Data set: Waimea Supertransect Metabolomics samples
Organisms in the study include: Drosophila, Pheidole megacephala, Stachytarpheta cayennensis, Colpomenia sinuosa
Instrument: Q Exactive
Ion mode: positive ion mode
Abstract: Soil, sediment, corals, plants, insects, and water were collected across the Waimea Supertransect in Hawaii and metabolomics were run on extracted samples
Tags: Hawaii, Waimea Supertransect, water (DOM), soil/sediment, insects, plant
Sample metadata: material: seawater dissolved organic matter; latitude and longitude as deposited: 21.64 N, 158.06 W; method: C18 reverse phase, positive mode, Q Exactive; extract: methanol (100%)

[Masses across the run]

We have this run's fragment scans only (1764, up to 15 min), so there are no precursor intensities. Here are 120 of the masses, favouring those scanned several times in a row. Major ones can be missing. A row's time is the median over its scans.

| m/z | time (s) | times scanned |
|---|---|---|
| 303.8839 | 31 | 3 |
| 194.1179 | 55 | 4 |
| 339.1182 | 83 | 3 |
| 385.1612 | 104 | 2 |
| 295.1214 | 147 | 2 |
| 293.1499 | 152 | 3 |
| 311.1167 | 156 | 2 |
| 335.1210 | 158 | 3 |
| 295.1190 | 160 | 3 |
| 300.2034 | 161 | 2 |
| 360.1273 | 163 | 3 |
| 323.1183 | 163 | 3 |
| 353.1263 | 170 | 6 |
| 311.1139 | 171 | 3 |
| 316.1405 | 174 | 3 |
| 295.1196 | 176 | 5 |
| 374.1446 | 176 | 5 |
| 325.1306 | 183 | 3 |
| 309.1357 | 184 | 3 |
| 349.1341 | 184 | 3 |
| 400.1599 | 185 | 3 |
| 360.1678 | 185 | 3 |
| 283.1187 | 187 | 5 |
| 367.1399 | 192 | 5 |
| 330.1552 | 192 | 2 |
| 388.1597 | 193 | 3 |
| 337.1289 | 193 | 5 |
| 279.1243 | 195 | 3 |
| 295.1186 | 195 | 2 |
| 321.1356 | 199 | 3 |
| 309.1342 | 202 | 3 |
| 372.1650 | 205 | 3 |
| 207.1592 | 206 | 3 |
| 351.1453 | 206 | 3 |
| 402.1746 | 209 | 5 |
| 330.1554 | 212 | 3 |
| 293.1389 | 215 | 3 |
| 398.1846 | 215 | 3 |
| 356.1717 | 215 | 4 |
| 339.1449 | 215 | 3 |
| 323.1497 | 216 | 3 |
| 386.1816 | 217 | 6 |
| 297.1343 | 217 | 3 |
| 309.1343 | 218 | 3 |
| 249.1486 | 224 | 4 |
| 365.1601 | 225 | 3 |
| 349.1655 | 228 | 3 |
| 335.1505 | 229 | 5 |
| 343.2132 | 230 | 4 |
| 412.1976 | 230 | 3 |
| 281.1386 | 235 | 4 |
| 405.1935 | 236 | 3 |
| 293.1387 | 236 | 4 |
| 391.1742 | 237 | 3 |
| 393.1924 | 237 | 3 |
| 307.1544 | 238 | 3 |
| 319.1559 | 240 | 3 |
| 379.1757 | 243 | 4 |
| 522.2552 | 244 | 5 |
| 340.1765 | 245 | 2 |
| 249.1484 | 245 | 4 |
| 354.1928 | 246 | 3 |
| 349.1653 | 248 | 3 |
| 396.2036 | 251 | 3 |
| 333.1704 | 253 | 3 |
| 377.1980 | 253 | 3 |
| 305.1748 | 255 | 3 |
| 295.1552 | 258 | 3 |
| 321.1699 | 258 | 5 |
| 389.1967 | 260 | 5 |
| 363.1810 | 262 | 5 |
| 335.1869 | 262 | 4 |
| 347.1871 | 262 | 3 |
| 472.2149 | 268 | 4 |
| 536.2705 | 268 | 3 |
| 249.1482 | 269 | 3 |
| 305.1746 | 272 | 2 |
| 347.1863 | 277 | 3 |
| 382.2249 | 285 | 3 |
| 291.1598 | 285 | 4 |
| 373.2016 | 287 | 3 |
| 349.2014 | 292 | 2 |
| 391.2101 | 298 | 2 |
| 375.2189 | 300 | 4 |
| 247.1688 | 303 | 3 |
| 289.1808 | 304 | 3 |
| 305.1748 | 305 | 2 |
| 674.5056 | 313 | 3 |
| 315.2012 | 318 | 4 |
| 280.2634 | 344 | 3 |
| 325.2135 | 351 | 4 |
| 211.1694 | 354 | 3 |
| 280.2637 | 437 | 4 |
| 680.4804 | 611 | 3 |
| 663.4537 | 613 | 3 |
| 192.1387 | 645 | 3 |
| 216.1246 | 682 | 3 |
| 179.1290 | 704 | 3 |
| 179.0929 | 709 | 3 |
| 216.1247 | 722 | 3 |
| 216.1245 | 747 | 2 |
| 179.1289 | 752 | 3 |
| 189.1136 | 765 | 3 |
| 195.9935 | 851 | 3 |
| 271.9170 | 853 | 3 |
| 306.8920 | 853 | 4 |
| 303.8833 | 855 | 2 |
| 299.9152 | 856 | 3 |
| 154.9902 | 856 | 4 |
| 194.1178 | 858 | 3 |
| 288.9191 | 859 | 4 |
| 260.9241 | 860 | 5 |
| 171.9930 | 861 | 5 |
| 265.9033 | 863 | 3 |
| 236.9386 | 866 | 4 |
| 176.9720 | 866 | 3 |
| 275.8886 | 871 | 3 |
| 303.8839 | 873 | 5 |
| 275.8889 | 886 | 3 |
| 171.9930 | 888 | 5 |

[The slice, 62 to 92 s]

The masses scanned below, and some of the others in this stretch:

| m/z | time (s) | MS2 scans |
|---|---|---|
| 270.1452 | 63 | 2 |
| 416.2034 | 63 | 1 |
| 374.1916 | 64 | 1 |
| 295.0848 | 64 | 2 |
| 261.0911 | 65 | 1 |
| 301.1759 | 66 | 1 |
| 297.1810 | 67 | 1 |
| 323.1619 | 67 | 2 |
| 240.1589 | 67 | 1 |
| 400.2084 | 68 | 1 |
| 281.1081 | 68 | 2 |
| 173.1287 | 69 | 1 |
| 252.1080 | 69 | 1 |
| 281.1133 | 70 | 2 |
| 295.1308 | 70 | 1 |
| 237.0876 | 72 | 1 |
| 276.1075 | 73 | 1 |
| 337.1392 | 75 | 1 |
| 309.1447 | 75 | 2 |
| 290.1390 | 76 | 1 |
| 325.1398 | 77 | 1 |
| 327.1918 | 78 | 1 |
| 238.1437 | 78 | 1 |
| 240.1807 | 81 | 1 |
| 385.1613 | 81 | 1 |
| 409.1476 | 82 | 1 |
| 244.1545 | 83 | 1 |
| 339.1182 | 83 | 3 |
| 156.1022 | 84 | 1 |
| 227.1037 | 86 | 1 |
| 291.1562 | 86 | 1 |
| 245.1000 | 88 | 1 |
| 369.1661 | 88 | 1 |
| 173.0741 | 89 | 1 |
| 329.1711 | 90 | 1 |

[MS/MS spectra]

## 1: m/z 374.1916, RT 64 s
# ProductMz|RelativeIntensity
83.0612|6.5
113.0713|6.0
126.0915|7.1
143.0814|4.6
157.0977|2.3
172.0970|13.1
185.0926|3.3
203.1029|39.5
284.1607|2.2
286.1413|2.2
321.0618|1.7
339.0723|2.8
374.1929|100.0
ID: Best ion formula, uncertain: C16H28N3O7+.
Peak assignments: 83.0612 C4H7N2+; 113.0713 C5H9N2O+; 126.0915 C7H12NO+; 143.0814 C6H11N2O2+; 157.0977 C7H13N2O2+; 172.0970 C8H14NO3+; 185.0926 C8H13N2O3+; 203.1029 C8H15N2O4+; 284.1607 C13H22N3O4+ (loss of C3H6O3); 286.1413 C12H20N3O5+ (loss of C4H8O2); 374.1929 C16H28N3O7+ (precursor)

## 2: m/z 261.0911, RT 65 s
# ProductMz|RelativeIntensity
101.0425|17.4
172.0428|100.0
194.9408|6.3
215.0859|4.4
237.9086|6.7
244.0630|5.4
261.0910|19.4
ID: Likely formula C10H16N2O4S ([M+H]+, ion C10H17N2O4S+). Class: Carboxylic acids and derivatives.
Peak assignments: 101.0425 C5H9S+; 172.0428 C7H10NO2S+ (loss of C3H7NO2); 215.0859 C9H15N2O2S+ (loss of CH2O2); 261.0910 C10H17N2O4S+ (precursor)

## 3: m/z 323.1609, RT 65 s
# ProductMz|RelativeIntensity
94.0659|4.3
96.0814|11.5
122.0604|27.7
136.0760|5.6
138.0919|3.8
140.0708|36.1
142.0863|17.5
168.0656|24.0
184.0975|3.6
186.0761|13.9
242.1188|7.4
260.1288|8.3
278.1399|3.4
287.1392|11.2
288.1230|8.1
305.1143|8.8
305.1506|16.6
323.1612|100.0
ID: Best ion formula, uncertain: C16H23N2O5+.
Peak assignments: 94.0659 C6H8N+; 96.0814 C6H10N+; 122.0604 C7H8NO+; 136.0760 C8H10NO+; 138.0919 C8H12NO+; 140.0708 C7H10NO2+; 142.0863 C7H12NO2+; 168.0656 C8H10NO3+; 184.0975 C9H14NO3+; 186.0761 C8H12NO4+; 242.1188 C15H16NO2+; 260.1288 C15H18NO3+ (loss of CH5NO2); 278.1399 C15H20NO4+ (loss of CH3NO); 287.1392 C16H19N2O3+ (loss of 2 H2O); 288.1230 C16H18NO4+ (loss of H2O + NH3); 305.1506 C16H21N2O4+ (loss of H2O); 323.1612 C16H23N2O5+ (precursor)

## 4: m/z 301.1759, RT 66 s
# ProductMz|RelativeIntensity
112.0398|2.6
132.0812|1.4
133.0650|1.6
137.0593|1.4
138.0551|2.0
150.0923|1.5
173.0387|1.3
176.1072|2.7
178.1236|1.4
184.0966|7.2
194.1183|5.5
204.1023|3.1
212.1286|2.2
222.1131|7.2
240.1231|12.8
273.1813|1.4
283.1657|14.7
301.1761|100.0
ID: Ion formula C14H25N2O5+; adduct and structure open.
Peak assignments: 112.0398 C5H6NO2+; 132.0812 C9H10N+; 133.0650 C9H9O+; 137.0593 C8H9O2+; 138.0551 C7H8NO2+; 150.0923 C9H12NO+; 176.1072 C11H14NO+; 178.1236 C11H16NO+; 184.0966 C9H14NO3+; 194.1183 C11H16NO2+; 204.1023 C12H14NO2+; 212.1286 C11H18NO3+ (loss of C3H7NO2); 222.1131 C12H16NO3+; 240.1231 C12H18NO4+ (loss of C2H7NO); 273.1813 C13H25N2O4+ (loss of CO); 283.1657 C14H23N2O4+ (loss of H2O); 301.1761 C14H25N2O5+ (precursor)

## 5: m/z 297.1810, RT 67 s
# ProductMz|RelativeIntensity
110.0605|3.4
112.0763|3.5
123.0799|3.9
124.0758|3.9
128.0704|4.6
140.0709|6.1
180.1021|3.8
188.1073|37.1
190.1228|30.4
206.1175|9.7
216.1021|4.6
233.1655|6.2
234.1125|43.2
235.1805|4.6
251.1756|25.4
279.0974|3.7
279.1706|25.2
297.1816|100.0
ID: Ion formula C15H25N2O4+; adduct and structure open.
Peak assignments: 110.0605 C6H8NO+; 112.0763 C6H10NO+; 124.0758 C7H10NO+; 128.0704 C6H10NO2+; 140.0709 C7H10NO2+; 180.1021 C10H14NO2+; 188.1073 C12H14NO+; 190.1228 C12H16NO+; 206.1175 C12H16NO2+ (loss of C3H9NO2); 216.1021 C13H14NO2+; 233.1655 C14H21N2O+ (loss of CH2O2 + H2O); 234.1125 C13H16NO3+; 235.1805 C14H23N2O+ (loss of CH2O3); 251.1756 C14H23N2O2+ (loss of CH2O2); 279.1706 C15H23N2O3+ (loss of H2O); 297.1816 C15H25N2O4+ (precursor)

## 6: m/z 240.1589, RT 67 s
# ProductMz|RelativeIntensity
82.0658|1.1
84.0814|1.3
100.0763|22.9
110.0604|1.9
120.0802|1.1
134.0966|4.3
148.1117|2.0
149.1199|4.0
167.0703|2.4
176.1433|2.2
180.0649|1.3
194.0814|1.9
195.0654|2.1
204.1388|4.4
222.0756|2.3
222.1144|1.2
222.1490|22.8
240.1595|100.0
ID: Best ion formula, uncertain: C13H22NO3+.
Peak assignments: 82.0658 C5H8N+; 84.0814 C5H10N+; 100.0763 C5H10NO+; 110.0604 C6H8NO+; 134.0966 C9H12N+; 148.1117 C10H14N+ (loss of C3H8O3); 149.1199 C10H15N+•; 167.0703 C9H11O3+ (loss of C4H11N); 176.1433 C12H18N+ (loss of CH2O2 + H2O); 204.1388 C13H18NO+ (loss of 2 H2O); 222.1490 C13H20NO2+ (loss of H2O); 240.1595 C13H22NO3+ (precursor)

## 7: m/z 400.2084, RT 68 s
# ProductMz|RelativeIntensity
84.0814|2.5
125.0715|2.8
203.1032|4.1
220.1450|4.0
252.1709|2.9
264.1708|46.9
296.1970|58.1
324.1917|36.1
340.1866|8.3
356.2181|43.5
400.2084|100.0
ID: Mass differences fit CO2 to 356.2181. Ranked ion formulas (unconfirmed): C18H30N3O7+ 0.22.

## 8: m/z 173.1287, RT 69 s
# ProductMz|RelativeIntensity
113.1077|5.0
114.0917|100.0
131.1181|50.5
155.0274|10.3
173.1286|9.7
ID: [M+H]+ of C8H16N2O2, probably N-(4-acetamidobutyl)acetamide, CC(=O)NCCCCNC(C)=O. Class: Carboxylic acids and derivatives.
Peak assignments: 113.1077 C6H13N2+ (loss of C2H4O2); 114.0917 C6H12NO+ (piece *CCCCNC(C)=O); 131.1181 C6H15N2O+ (loss of C2H2O); 173.1286 C8H17N2O2+ (precursor)
Structure candidates for C8H16N2O2 [M+H]+, most likely first: N-(4-acetamidobutyl)acetamide, CC(=O)NCCCCNC(C)=O, p=0.77; something else, p=0.23

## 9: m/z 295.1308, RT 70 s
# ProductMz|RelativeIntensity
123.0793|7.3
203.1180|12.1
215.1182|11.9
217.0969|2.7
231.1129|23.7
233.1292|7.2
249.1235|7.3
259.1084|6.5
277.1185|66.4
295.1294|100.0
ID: Ion formula C14H19N2O5+; adduct and structure open.
Peak assignments: 203.1180 C12H15N2O+ (loss of C2H4O4); 215.1182 C13H15N2O+ (loss of CH4O4); 217.0969 C12H13N2O2+ (loss of C2H6O3); 231.1129 C13H15N2O2+ (loss of CH2O2 + H2O); 233.1292 C13H17N2O2+ (loss of CH2O3); 249.1235 C13H17N2O3+ (loss of CH2O2); 259.1084 C14H15N2O3+ (loss of 2 H2O); 277.1185 C14H17N2O4+ (loss of H2O); 295.1294 C14H19N2O5+ (precursor)

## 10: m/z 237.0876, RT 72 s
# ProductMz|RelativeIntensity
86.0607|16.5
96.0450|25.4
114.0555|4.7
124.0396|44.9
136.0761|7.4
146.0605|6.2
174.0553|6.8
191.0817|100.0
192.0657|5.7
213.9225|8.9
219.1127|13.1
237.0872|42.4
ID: Likely formula C11H12N2O4 ([M+H]+, ion C11H13N2O4+). Class: Carboxylic acids and derivatives.
Peak assignments: 86.0607 C4H8NO+; 96.0450 C5H6NO+; 114.0555 C5H8NO2+; 124.0396 C6H6NO2+; 136.0761 C8H10NO+; 146.0605 C9H8NO+ (loss of C2H5NO3); 174.0553 C10H8NO2+ (loss of CH5NO2); 191.0817 C10H11N2O2+ (loss of CH2O2); 192.0657 C10H10NO3+ (loss of CH3NO); 237.0872 C11H13N2O4+ (precursor)
Structure candidates for C11H12N2O4 [M+H]+, most likely first: O=C(O)C1CC(O)CN1C(=O)c1ccccn1, p=0.11; something else, p=0.89

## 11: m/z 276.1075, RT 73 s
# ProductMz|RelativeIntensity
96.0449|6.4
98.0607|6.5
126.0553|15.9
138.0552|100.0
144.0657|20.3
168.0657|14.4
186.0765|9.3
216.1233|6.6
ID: Ion formula C11H18NO7+; adduct and structure open. Class: Organooxygen compounds.
Peak assignments: 96.0449 C5H6NO+; 98.0607 C5H8NO+; 126.0553 C6H8NO2+; 138.0552 C7H8NO2+; 144.0657 C6H10NO3+; 168.0657 C8H10NO3+; 186.0765 C8H12NO4+ (loss of C3H6O3)

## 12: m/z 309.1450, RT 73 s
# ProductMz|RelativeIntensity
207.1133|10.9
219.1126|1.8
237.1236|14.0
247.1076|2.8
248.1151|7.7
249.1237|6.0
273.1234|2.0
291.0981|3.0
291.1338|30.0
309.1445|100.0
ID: Best ion formula, uncertain: C15H21N2O5+.
Peak assignments: 207.1133 C11H15N2O2+; 219.1126 C12H15N2O2+ (loss of C3H6O3); 237.1236 C12H17N2O3+ (loss of C3H4O2); 247.1076 C13H15N2O3+ (loss of C2H6O2); 248.1151 C13H16N2O3+•; 249.1237 C13H17N2O3+ (loss of C2H4O2); 273.1234 C15H17N2O3+ (loss of 2 H2O); 291.1338 C15H19N2O4+ (loss of H2O); 309.1445 C15H21N2O5+ (precursor)

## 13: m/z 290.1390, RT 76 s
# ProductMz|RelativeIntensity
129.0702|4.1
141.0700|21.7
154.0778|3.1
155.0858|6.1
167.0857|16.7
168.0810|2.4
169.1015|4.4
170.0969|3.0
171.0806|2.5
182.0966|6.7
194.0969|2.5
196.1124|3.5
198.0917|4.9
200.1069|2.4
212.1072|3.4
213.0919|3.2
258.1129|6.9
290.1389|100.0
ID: Ion formula C16H20NO4+; adduct and structure open.
Peak assignments: 129.0702 C10H9+; 141.0700 C11H9+; 154.0778 C12H10+•; 155.0858 C12H11+; 167.0857 C13H11+; 168.0810 C12H10N+; 169.1015 C13H13+; 170.0969 C12H12N+; 171.0806 C12H11O+; 182.0966 C13H12N+; 194.0969 C14H12N+; 196.1124 C14H14N+ (loss of C2H6O4); 198.0917 C13H12NO+ (loss of C3H8O3); 200.1069 C13H14NO+ (loss of C3H6O3); 212.1072 C14H14NO+ (loss of C2H6O3); 213.0919 C14H13O2+ (loss of C2H7NO2); 258.1129 C15H16NO3+ (loss of CH4O); 290.1389 C16H20NO4+ (precursor)

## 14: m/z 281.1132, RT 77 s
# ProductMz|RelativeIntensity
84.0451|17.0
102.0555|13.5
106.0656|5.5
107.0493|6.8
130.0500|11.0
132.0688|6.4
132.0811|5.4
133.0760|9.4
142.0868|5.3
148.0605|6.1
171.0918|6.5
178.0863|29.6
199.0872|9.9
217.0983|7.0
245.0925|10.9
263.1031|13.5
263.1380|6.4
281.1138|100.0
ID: Likely formula C13H16N2O5 ([M+H]+, ion C13H17N2O5+). Class: Carboxylic acids and derivatives.
Peak assignments: 84.0451 C4H6NO+; 102.0555 C4H8NO2+; 106.0656 C7H8N+; 107.0493 C7H7O+; 130.0500 C5H8NO3+; 132.0688 C8H8N2+•; 132.0811 C9H10N+; 133.0760 C8H9N2+; 142.0868 C7H12NO2+; 148.0605 C5H10NO4+; 171.0918 C11H11N2+; 178.0863 C10H12NO2+; 199.0872 C12H11N2O+; 217.0983 C12H13N2O2+ (loss of CH2O2 + H2O); 245.0925 C13H13N2O3+ (loss of 2 H2O); 263.1031 C13H15N2O4+ (loss of H2O); 281.1138 C13H17N2O5+ (precursor)

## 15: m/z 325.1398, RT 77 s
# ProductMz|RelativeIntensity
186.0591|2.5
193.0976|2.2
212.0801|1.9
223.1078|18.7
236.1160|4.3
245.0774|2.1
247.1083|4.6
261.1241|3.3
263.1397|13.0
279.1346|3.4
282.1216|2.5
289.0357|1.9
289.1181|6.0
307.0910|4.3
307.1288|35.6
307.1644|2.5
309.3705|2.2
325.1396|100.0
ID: Best ion formula, uncertain: C15H21N2O6+.
Peak assignments: 193.0976 C10H13N2O2+; 223.1078 C11H15N2O3+; 236.1160 C12H16N2O3+•; 245.0774 C9H13N2O6+ (loss of C6H8); 247.1083 C13H15N2O3+ (loss of C2H6O3); 261.1241 C14H17N2O3+ (loss of CH2O2 + H2O); 263.1397 C14H19N2O3+ (loss of CH2O3); 279.1346 C14H19N2O4+ (loss of CH2O2); 289.1181 C15H17N2O4+ (loss of 2 H2O); 307.1288 C15H19N2O5+ (loss of H2O); 325.1396 C15H21N2O6+ (precursor)

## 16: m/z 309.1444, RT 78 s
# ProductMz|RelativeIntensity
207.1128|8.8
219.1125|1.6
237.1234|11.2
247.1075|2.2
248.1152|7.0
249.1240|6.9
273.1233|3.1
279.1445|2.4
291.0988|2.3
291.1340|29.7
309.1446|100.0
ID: Best ion formula, uncertain: C15H21N2O5+.
Peak assignments: 207.1128 C11H15N2O2+; 219.1125 C12H15N2O2+ (loss of C3H6O3); 237.1234 C12H17N2O3+ (loss of C3H4O2); 247.1075 C13H15N2O3+ (loss of C2H6O2); 248.1152 C13H16N2O3+•; 249.1240 C13H17N2O3+ (loss of C2H4O2); 273.1233 C15H17N2O3+ (loss of 2 H2O); 291.1340 C15H19N2O4+ (loss of H2O); 309.1446 C15H21N2O5+ (precursor)

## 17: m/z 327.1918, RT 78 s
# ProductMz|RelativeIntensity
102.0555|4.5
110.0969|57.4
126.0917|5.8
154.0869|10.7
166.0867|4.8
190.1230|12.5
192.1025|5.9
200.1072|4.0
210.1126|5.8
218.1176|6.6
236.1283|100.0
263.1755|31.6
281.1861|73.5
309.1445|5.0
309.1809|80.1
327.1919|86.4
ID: Likely formula C16H26N2O5 ([M+H]+, ion C16H27N2O5+).
Peak assignments: 102.0555 C4H8NO2+; 110.0969 C7H12N+; 126.0917 C7H12NO+; 154.0869 C8H12NO2+; 166.0867 C9H12NO2+; 190.1230 C12H16NO+; 192.1025 C11H14NO2+; 200.1072 C13H14NO+; 210.1126 C11H16NO3+; 218.1176 C13H16NO2+; 236.1283 C13H18NO3+ (loss of C3H9NO2); 263.1755 C15H23N2O2+ (loss of CH2O2 + H2O); 281.1861 C15H25N2O3+ (loss of CH2O2); 309.1809 C16H25N2O4+ (loss of H2O); 327.1919 C16H27N2O5+ (precursor)

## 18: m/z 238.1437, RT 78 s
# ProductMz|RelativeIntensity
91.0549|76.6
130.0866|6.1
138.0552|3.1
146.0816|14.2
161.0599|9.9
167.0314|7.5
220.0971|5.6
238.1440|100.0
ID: Ion formula C13H20NO3+; adduct and structure open.
Peak assignments: 91.0549 C7H7+; 130.0866 C6H12NO2+; 138.0552 C7H8NO2+; 146.0816 C6H12NO3+ (loss of C7H8); 161.0599 C10H9O2+; 238.1440 C13H20NO3+ (precursor)

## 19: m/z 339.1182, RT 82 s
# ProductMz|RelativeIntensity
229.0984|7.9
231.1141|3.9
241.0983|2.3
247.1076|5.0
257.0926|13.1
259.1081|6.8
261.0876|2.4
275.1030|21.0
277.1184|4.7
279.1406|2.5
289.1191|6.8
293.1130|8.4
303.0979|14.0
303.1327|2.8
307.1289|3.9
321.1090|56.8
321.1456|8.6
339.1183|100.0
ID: Likely formula C15H18N2O7 ([M+H]+, ion C15H19N2O7+).
Peak assignments: 229.0984 C13H13N2O2+; 231.1141 C13H15N2O2+; 241.0983 C14H13N2O2+; 247.1076 C13H15N2O3+ (loss of C2H4O4); 257.0926 C14H13N2O3+; 259.1081 C14H15N2O3+ (loss of CH4O4); 261.0876 C13H13N2O4+ (loss of C2H6O3); 275.1030 C14H15N2O4+ (loss of CH2O2 + H2O); 277.1184 C14H17N2O4+ (loss of CH2O3); 293.1130 C14H17N2O5+ (loss of CH2O2); 303.0979 C15H15N2O5+ (loss of 2 H2O); 321.1090 C15H17N2O6+ (loss of H2O); 339.1183 C15H19N2O7+ (precursor)

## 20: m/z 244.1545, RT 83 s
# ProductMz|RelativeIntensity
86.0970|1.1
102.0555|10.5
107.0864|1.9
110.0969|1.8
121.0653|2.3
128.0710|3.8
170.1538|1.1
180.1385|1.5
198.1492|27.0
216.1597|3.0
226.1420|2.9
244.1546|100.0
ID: Ion formula C12H22NO4+; adduct and structure open. Class: Carboxylic acids and derivatives.
Peak assignments: 86.0970 C5H12N+; 102.0555 C4H8NO2+; 107.0864 C8H11+; 110.0969 C7H12N+; 121.0653 C8H9O+; 128.0710 C6H10NO2+; 170.1538 C10H20NO+ (loss of C2H2O3); 180.1385 C11H18NO+ (loss of CH2O2 + H2O); 198.1492 C11H20NO2+ (loss of CH2O2); 216.1597 C11H22NO3+ (loss of CO); 244.1546 C12H22NO4+ (precursor)

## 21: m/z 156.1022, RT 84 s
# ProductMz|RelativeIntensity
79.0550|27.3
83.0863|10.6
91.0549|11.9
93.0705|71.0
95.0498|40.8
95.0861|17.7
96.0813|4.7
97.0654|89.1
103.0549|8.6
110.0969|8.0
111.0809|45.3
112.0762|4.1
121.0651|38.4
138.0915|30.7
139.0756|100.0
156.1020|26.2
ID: Ion formula C8H14NO2+; adduct and structure open.
Peak assignments: 79.0550 C6H7+ (loss of C2H7NO2); 83.0863 C6H11+ (loss of C2H3NO2); 91.0549 C7H7+; 93.0705 C7H9+ (loss of CH5NO2); 95.0498 C6H7O+ (loss of C2H7NO); 95.0861 C7H11+ (loss of CH3NO2); 96.0813 C6H10N+ (loss of C2H4O2); 97.0654 C6H9O+ (loss of C2H5NO); 103.0549 C8H7+ (loss of 2 H2O + NH3); 110.0969 C7H12N+ (loss of CH2O2); 111.0809 C7H11O+ (loss of CH3NO); 112.0762 C6H10NO+ (loss of C2H4O); 121.0651 C8H9O+ (loss of H2O + NH3); 138.0915 C8H12NO+ (loss of H2O); 139.0756 C8H11O2+ (loss of NH3); 156.1020 C8H14NO2+ (precursor)

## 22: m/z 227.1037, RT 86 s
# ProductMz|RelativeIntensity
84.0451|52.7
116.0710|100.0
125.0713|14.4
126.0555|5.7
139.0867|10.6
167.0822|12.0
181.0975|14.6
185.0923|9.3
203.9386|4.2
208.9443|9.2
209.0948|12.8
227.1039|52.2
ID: Mass differences fit H2O to 209.0948, C2H4O2 to 167.0822. Ranked ion formulas (unconfirmed): C10H15N2O4+ 0.83. If right, neutral C10H14N2O4, [M+H]+. If C10H15N2O4+: assigned ions: 185.0923 C8H13N2O3+, 181.0975 C9H13N2O2+, 167.0822 C8H11N2O2+, 139.0867 C7H11N2O+, 126.0555 C6H8NO2+, 125.0713 C6H9N2O+, 116.0710 C5H10NO2+, 84.0451 C4H6NO+. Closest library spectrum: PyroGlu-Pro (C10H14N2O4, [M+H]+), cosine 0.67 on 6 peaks; too weak to name it.

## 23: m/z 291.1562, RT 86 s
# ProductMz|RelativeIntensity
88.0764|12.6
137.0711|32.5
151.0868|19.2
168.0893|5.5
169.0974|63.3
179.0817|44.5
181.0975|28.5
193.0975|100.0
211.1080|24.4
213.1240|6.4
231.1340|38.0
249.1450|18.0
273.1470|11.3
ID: Likely formula C12H22N2O6 ([M+H]+, ion C12H23N2O6+).
Peak assignments: 88.0764 C4H10NO+; 137.0711 C7H9N2O+; 151.0868 C8H11N2O+; 169.0974 C8H13N2O2+; 179.0817 C9H11N2O2+; 181.0975 C9H13N2O2+; 193.0975 C10H13N2O2+; 211.1080 C10H15N2O3+; 213.1240 C10H17N2O3+ (loss of C2H6O3); 231.1340 C10H19N2O4+ (loss of C2H4O2); 249.1450 C10H21N2O5+ (loss of C2H2O); 273.1470 C12H21N2O5+ (loss of H2O)

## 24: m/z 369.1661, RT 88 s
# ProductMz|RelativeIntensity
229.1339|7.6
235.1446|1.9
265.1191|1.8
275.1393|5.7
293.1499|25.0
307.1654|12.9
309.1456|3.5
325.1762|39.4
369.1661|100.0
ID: Best ion formula, uncertain: C17H25N2O7+.
Peak assignments: 229.1339 C14H17N2O+; 235.1446 C13H19N2O2+; 265.1191 C13H17N2O4+; 275.1393 C15H19N2O3+ (loss of C2H6O4); 293.1499 C15H21N2O4+ (loss of C2H4O3); 307.1654 C16H23N2O4+ (loss of CH2O3); 309.1456 C15H21N2O5+ (loss of C2H4O2); 325.1762 C16H25N2O5+ (loss of CO2); 369.1661 C17H25N2O7+ (precursor)

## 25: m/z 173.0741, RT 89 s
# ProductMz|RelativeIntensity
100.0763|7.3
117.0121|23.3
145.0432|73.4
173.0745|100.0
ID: Likely formula C7H12N2OS ([M+H]+, ion C7H13N2OS+).
Peak assignments: 100.0763 C5H10NO+ (loss of C2H3NS); 117.0121 C3H5N2OS+ (loss of C4H8); 145.0432 C5H9N2OS+ (loss of C2H4); 173.0745 C7H13N2OS+ (precursor)
Structure candidates for C7H12N2OS [M+H]+, most likely first: 3-ethyl-2-ethylimino-1,3-thiazolidin-4-one, CCN=C1SCC(=O)N1CC, p=0.13; 1,3-diethyl-2-sulfanylideneimidazolidin-4-one, CCN1CC(=O)N(CC)C1=S, p=0.09; something else, p=0.78

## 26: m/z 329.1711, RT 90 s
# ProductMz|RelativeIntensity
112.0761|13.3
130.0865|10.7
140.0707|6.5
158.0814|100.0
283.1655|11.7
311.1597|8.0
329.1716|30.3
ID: Likely formula C15H24N2O6 ([M+H]+, ion C15H25N2O6+). Class: Carboxylic acids and derivatives.
Peak assignments: 112.0761 C6H10NO+; 130.0865 C6H12NO2+; 140.0707 C7H10NO2+; 158.0814 C7H12NO3+; 283.1655 C14H23N2O4+ (loss of CH2O2); 311.1597 C15H23N2O5+ (loss of H2O); 329.1716 C15H25N2O6+ (precursor)

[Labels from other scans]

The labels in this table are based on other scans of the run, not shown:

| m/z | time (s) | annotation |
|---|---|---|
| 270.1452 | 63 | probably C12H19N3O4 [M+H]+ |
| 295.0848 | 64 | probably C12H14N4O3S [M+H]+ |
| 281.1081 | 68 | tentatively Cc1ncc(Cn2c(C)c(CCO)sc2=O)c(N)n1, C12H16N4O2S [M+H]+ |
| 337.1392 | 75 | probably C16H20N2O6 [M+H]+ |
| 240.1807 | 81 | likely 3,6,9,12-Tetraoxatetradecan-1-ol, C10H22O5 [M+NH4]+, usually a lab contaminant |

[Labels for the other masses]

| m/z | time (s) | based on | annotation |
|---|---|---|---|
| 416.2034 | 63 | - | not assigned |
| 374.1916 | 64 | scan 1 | tentatively C16H28N3O7+ |
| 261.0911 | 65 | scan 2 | probably C10H16N2O4S [M+H]+ |
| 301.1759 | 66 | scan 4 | C14H25N2O5+ |
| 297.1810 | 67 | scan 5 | C15H25N2O4+ |
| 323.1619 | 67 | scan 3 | tentatively C16H23N2O5+ |
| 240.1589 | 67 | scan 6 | tentatively C13H22NO3+ |
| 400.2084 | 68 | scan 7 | not assigned |
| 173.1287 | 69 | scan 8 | likely N-(4-acetamidobutyl)acetamide, C8H16N2O2 [M+H]+ |
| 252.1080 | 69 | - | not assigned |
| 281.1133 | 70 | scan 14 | probably C13H16N2O5 [M+H]+ |
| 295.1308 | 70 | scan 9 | C14H19N2O5+ |
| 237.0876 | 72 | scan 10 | probably C11H12N2O4 [M+H]+ |
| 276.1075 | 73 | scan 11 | C11H18NO7+ |
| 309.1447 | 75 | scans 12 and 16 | tentatively C15H21N2O5+ |
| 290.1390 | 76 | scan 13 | C16H20NO4+ |
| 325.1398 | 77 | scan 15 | tentatively C15H21N2O6+ |
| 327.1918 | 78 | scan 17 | probably C16H26N2O5 [M+H]+ |
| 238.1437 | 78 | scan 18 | C13H20NO3+ |
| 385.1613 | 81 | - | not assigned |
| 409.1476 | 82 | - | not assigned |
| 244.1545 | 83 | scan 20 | C12H22NO4+ |
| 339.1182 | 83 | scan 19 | probably C15H18N2O7 [M+H]+ |
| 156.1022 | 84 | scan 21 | C8H14NO2+ |
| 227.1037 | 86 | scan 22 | not assigned |
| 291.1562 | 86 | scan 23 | probably C12H22N2O6 [M+H]+ |
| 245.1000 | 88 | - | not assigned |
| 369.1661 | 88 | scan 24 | tentatively C17H25N2O7+ |
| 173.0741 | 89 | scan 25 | probably C7H12N2OS [M+H]+ |
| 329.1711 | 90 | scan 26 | probably C15H24N2O6 [M+H]+ |